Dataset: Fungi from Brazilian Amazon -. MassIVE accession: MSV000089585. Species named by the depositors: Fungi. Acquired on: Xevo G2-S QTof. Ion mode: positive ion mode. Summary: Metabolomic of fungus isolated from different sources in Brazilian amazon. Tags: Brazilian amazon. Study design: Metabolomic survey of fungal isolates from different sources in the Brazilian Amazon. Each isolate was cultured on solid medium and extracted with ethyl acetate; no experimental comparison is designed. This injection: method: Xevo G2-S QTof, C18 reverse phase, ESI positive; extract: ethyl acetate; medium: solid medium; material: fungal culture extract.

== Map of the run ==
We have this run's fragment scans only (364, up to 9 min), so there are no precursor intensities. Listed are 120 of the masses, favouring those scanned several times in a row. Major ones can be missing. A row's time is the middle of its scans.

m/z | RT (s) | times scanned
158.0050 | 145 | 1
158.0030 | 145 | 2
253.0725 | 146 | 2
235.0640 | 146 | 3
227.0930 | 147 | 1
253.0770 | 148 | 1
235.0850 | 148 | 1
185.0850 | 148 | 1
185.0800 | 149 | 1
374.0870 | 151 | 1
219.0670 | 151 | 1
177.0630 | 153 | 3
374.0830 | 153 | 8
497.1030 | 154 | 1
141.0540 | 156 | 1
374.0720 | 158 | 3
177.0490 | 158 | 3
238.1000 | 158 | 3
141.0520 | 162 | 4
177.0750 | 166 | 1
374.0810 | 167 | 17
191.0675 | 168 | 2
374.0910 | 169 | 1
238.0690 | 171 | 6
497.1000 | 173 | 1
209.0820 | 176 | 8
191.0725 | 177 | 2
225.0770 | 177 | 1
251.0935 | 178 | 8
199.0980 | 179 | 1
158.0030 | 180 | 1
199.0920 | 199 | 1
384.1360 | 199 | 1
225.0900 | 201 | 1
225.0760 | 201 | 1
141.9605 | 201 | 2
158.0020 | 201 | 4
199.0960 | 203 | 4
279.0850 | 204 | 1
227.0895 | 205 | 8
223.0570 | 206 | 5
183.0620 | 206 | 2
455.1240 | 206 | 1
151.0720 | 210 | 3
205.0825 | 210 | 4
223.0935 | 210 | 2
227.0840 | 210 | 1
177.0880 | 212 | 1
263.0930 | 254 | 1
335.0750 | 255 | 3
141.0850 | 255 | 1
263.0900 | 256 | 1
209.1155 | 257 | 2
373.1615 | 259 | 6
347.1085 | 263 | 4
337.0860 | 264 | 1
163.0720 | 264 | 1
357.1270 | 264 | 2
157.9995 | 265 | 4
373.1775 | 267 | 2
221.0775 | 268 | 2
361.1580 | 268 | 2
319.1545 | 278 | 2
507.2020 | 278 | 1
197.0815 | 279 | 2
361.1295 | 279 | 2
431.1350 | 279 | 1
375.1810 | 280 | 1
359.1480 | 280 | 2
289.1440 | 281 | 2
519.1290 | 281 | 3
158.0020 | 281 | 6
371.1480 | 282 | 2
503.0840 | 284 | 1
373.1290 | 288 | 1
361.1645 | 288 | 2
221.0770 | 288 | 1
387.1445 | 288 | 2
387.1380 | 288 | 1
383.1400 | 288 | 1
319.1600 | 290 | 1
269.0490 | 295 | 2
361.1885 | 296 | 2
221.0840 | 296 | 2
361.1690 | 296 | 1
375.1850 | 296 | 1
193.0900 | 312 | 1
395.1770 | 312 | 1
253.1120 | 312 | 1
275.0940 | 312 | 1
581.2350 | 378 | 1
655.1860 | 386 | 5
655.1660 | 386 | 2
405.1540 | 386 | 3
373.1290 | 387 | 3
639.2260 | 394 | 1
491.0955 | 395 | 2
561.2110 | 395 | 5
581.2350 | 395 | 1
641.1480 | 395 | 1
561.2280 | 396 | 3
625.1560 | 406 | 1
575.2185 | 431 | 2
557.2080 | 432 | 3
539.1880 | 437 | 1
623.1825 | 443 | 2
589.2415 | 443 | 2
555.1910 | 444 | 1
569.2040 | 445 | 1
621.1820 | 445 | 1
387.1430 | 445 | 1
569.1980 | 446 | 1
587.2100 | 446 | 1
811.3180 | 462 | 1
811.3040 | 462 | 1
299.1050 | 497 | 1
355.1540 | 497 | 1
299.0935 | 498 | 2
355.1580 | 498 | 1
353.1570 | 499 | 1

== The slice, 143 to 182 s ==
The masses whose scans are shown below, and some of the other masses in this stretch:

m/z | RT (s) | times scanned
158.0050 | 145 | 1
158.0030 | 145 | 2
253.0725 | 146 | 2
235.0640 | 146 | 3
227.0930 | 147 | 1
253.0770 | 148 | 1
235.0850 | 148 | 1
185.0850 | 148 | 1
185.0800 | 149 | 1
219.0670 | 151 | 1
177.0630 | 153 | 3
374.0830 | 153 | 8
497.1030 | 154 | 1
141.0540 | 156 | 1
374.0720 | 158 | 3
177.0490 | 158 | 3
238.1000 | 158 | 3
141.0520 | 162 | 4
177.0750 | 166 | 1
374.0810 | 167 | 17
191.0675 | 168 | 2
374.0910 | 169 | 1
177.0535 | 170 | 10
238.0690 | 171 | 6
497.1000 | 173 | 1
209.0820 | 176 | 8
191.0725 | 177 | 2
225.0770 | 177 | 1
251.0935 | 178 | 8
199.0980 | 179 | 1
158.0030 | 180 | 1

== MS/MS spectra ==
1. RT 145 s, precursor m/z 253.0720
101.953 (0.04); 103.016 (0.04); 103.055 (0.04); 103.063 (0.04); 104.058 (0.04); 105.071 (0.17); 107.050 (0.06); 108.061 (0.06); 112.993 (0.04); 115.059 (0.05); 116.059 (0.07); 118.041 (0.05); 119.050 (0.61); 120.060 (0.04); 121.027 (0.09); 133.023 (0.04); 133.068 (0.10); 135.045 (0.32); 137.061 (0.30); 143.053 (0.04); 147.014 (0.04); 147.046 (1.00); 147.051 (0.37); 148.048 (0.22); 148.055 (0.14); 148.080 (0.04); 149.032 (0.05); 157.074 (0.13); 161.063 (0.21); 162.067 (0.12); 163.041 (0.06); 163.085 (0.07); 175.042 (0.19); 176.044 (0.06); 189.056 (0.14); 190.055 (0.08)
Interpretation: Ion formula probably C12H13O6+.
Assigned peaks: m/z 103.055 C8H7+; m/z 105.071 C8H9+; m/z 107.050 C7H7O+; m/z 119.050 C8H7O+; m/z 121.027 C7H5O2+; m/z 135.045 C8H7O2+; m/z 137.061 C8H9O2+; m/z 147.046 C9H7O2+; m/z 163.041 C9H7O3+ loss of C3H6O3; m/z 189.056 C11H9O3+ loss of CH2O2 + H2O

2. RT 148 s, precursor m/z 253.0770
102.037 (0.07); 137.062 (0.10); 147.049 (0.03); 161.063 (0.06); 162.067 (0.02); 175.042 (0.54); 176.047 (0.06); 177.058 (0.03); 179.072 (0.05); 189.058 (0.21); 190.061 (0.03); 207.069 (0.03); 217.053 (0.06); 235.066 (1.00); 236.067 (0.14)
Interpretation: Reads as metal adduct ion.

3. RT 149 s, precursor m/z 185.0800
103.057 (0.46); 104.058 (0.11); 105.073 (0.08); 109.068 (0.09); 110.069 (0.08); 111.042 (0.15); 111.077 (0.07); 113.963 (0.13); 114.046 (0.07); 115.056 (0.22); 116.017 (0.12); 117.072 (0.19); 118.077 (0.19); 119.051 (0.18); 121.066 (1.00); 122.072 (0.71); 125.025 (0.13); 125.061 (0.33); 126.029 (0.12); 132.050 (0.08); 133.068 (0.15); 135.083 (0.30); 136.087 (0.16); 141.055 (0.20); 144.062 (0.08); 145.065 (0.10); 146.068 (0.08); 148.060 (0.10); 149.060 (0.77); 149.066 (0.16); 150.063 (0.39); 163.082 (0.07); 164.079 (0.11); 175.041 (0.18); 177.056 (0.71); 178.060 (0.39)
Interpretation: Ion formula probably C9H13O4+. Some main peaks are unassigned, so the spectrum may be mixed.

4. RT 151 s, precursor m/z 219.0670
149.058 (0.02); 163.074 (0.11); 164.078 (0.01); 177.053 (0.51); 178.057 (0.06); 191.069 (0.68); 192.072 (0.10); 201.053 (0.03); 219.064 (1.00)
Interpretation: Composition C12H11O4+; not identified further.
Assigned peaks: m/z 163.074 C10H11O2+ loss of C2O2; m/z 177.053 C10H9O3+ loss of C2H2O; m/z 191.069 C11H11O3+ loss of CO; m/z 201.053 C12H9O3+ loss of H2O; m/z 219.064 precursor

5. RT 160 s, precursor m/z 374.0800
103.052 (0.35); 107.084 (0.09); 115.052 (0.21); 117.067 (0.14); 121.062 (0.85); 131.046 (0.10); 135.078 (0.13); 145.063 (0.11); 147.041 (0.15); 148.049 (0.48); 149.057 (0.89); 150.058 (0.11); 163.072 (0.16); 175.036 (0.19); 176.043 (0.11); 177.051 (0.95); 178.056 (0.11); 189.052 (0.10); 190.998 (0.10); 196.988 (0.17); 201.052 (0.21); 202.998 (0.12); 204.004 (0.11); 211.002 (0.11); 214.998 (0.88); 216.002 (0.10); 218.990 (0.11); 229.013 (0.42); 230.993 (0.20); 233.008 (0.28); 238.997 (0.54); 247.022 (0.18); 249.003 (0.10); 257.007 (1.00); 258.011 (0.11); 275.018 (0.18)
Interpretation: Reads as metal adduct ion.

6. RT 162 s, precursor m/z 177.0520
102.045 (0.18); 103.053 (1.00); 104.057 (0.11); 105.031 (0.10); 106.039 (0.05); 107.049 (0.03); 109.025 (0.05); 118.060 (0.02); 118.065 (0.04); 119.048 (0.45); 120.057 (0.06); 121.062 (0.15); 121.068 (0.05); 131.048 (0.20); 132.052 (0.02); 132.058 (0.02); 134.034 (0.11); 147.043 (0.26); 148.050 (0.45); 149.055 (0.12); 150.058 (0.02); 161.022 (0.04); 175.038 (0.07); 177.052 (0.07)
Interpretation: Composition C10H9O3+; not identified further.
Possible structures for C10H8O3 [M+H]+ (probability): 5-hydroxy-3-methyl-1-benzofuran-2-carbaldehyde, Cc1c(C=O)oc2ccc(O)cc12, p=0.08; Cc1cc2c(C=O)c(O)ccc2o1 (in silico), p=0.04; 6-hydroxy-3-methyl-1-benzofuran-5-carbaldehyde, Cc1coc2cc(O)c(C=O)cc12, p=0.04; not listed, p=0.84
Assigned peaks: m/z 103.053 C8H7+ loss of C2H2O3; m/z 119.048 C8H7O+ loss of C2H2O2; m/z 131.048 C9H7O+ loss of CH2O2; m/z 147.043 C9H7O2+ loss of CH2O; m/z 161.022 C9H5O3+ loss of CH4

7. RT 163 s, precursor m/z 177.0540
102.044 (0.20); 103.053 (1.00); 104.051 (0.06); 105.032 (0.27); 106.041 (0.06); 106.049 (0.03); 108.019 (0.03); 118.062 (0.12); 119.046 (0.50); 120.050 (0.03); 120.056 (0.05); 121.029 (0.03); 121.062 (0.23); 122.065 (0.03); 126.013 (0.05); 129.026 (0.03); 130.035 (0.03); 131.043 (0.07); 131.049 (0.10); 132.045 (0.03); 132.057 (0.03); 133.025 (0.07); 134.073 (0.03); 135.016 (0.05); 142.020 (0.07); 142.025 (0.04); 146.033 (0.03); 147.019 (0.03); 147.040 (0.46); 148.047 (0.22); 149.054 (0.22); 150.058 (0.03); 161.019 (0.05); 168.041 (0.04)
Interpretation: Composition C10H9O3+; not identified further. A better scan would help confirm this.

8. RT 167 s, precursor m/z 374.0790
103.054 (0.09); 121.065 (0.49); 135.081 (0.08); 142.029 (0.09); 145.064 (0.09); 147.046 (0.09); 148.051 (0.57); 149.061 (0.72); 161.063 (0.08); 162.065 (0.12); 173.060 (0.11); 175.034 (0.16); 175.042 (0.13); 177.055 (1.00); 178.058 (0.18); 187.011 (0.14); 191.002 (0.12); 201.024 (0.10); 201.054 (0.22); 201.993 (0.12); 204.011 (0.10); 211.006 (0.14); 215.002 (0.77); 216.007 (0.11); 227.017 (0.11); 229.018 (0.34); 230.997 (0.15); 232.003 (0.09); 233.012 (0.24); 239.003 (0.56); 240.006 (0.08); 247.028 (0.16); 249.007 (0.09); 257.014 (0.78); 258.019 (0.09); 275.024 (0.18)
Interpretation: Reads as metal adduct ion.

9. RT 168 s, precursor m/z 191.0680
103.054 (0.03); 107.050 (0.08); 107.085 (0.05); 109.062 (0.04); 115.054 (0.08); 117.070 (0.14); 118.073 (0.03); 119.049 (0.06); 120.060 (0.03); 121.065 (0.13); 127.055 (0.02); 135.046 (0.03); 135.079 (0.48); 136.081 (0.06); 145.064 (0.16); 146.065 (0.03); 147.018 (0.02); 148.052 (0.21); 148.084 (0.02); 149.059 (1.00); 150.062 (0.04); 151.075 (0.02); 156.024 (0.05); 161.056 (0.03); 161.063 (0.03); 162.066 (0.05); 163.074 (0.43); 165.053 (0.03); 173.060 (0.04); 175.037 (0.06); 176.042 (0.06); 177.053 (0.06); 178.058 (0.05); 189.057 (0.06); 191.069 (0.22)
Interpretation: Ion formula probably C11H11O3+.
Assigned peaks: m/z 107.050 C7H7O+ loss of C4H4O2; m/z 107.085 C8H11+ loss of C3O3; m/z 115.054 C9H7+ loss of C2H4O3; m/z 117.070 C9H9+ loss of C2H2O3; m/z 119.049 C8H7O+ loss of C3H4O2; m/z 121.065 C8H9O+ loss of C3H2O2; m/z 135.079 C9H11O+ loss of C2O2; m/z 145.064 C10H9O+ loss of CH2O2; m/z 149.059 C9H9O2+ loss of C2H2O; m/z 163.074 C10H11O2+ loss of CO; m/z 173.060 C11H9O2+ loss of H2O; m/z 177.053 C10H9O3+ loss of CH2; m/z 191.069 precursor

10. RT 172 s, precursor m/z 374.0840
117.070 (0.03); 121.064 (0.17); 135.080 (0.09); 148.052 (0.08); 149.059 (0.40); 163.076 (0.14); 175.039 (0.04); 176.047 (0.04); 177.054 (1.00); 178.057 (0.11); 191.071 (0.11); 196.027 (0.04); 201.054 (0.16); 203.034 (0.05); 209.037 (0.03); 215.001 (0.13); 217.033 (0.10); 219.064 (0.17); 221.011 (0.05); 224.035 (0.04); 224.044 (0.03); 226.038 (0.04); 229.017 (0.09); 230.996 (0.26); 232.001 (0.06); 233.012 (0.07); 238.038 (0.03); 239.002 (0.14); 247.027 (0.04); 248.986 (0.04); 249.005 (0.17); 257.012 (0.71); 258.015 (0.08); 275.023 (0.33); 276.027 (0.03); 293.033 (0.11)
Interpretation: Reads as metal adduct ion.

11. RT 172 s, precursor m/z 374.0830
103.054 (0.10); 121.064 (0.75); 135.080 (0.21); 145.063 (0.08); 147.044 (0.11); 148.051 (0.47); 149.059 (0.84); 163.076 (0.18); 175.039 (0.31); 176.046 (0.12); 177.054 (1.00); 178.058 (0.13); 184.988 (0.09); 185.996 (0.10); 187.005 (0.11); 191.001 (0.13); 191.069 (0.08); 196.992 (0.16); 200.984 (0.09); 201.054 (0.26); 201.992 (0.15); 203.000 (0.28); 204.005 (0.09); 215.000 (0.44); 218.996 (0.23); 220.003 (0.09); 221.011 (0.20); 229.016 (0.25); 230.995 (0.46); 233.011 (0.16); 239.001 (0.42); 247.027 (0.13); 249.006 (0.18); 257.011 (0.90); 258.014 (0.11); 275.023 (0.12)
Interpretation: Reads as metal adduct ion.

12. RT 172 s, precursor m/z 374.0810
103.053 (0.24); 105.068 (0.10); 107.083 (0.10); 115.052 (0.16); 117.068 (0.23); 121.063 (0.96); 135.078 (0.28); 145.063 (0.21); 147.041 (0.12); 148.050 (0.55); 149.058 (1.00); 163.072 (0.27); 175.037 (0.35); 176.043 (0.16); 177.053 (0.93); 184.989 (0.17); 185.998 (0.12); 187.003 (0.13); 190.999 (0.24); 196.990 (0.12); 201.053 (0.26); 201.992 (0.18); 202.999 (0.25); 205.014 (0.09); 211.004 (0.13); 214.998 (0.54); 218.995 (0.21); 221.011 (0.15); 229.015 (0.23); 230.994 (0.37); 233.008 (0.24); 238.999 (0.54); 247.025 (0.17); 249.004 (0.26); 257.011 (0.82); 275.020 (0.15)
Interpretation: Reads as metal adduct ion.

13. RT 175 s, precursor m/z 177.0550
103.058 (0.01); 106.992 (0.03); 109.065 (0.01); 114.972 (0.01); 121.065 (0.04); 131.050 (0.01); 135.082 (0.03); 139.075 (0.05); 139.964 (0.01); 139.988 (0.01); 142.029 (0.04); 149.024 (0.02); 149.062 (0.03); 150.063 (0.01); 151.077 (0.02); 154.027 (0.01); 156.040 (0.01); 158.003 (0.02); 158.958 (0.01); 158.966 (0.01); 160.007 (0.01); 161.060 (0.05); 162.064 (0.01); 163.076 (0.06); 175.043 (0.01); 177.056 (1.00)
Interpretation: Ion formula probably C10H9O3+. A better scan would help confirm this.

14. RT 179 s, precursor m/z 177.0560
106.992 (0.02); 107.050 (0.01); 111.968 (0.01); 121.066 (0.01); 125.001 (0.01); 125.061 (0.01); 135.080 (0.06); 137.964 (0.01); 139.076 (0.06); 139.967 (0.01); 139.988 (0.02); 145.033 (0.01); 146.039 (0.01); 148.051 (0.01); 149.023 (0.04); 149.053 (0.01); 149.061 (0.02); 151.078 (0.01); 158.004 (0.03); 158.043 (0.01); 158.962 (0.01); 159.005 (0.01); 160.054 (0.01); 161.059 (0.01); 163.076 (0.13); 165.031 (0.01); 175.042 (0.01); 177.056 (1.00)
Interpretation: Ion formula probably C10H9O3+. A better scan would help confirm this.

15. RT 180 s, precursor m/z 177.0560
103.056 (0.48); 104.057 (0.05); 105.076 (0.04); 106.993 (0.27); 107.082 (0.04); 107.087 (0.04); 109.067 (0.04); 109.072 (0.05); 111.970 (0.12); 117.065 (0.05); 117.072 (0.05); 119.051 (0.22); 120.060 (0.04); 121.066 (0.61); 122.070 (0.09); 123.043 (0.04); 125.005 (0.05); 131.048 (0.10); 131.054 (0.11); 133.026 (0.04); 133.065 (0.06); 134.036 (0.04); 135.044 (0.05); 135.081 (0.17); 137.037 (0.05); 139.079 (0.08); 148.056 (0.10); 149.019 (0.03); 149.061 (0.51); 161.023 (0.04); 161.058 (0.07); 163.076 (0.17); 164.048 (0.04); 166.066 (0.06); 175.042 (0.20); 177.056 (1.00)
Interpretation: Ion formula probably C10H9O3+.
Assigned peaks: m/z 103.056 C8H7+ loss of C2H2O3; m/z 121.066 C8H9O+ loss of C2O2; m/z 123.043 C7H7O2+ loss of C3H2O; m/z 131.048 C9H7O+ loss of CH2O2; m/z 133.065 C9H9O+ loss of CO2; m/z 135.044 C8H7O2+ loss of C2H2O; m/z 149.061 C9H9O2+ loss of CO; m/z 161.023 C9H5O3+ loss of CH4; m/z 177.056 precursor

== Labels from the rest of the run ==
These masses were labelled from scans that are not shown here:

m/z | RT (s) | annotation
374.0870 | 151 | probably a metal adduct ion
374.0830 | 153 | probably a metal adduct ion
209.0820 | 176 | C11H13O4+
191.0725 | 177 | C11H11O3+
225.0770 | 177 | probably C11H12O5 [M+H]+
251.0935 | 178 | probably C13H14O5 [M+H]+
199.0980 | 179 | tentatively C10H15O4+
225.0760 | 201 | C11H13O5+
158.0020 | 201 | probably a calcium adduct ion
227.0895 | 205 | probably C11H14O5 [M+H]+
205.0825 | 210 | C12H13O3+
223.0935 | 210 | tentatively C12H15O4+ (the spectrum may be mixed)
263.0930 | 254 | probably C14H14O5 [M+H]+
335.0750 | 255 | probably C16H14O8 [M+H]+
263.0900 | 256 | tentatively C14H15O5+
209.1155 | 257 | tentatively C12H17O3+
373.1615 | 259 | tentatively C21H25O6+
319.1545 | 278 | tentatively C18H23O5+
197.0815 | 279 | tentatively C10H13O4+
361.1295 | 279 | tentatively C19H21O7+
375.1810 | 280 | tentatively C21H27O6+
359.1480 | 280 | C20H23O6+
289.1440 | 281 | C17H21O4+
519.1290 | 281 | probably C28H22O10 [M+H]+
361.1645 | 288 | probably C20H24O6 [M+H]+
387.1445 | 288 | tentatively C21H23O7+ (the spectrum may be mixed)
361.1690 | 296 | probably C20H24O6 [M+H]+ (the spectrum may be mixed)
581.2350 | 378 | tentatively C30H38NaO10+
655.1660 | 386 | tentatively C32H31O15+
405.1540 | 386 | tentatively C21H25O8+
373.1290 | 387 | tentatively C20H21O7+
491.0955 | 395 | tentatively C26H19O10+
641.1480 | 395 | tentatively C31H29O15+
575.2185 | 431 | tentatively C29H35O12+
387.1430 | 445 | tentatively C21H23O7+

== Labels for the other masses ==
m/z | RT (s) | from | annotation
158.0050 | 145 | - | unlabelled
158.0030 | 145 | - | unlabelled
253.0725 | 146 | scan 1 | tentatively C12H13O6+
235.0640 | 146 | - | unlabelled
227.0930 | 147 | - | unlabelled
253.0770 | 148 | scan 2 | probably a metal adduct ion
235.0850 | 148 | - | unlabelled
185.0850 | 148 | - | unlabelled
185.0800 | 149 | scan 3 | tentatively C9H13O4+ (the spectrum may be mixed)
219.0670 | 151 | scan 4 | C12H11O4+
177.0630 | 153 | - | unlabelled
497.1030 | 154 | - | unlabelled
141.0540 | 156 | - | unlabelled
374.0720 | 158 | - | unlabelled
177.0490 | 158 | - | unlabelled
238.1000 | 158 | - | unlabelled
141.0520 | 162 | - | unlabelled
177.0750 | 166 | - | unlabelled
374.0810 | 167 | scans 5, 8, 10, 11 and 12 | probably a metal adduct ion
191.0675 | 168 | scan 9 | tentatively C11H11O3+
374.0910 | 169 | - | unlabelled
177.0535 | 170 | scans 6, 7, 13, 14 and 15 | C10H9O3+
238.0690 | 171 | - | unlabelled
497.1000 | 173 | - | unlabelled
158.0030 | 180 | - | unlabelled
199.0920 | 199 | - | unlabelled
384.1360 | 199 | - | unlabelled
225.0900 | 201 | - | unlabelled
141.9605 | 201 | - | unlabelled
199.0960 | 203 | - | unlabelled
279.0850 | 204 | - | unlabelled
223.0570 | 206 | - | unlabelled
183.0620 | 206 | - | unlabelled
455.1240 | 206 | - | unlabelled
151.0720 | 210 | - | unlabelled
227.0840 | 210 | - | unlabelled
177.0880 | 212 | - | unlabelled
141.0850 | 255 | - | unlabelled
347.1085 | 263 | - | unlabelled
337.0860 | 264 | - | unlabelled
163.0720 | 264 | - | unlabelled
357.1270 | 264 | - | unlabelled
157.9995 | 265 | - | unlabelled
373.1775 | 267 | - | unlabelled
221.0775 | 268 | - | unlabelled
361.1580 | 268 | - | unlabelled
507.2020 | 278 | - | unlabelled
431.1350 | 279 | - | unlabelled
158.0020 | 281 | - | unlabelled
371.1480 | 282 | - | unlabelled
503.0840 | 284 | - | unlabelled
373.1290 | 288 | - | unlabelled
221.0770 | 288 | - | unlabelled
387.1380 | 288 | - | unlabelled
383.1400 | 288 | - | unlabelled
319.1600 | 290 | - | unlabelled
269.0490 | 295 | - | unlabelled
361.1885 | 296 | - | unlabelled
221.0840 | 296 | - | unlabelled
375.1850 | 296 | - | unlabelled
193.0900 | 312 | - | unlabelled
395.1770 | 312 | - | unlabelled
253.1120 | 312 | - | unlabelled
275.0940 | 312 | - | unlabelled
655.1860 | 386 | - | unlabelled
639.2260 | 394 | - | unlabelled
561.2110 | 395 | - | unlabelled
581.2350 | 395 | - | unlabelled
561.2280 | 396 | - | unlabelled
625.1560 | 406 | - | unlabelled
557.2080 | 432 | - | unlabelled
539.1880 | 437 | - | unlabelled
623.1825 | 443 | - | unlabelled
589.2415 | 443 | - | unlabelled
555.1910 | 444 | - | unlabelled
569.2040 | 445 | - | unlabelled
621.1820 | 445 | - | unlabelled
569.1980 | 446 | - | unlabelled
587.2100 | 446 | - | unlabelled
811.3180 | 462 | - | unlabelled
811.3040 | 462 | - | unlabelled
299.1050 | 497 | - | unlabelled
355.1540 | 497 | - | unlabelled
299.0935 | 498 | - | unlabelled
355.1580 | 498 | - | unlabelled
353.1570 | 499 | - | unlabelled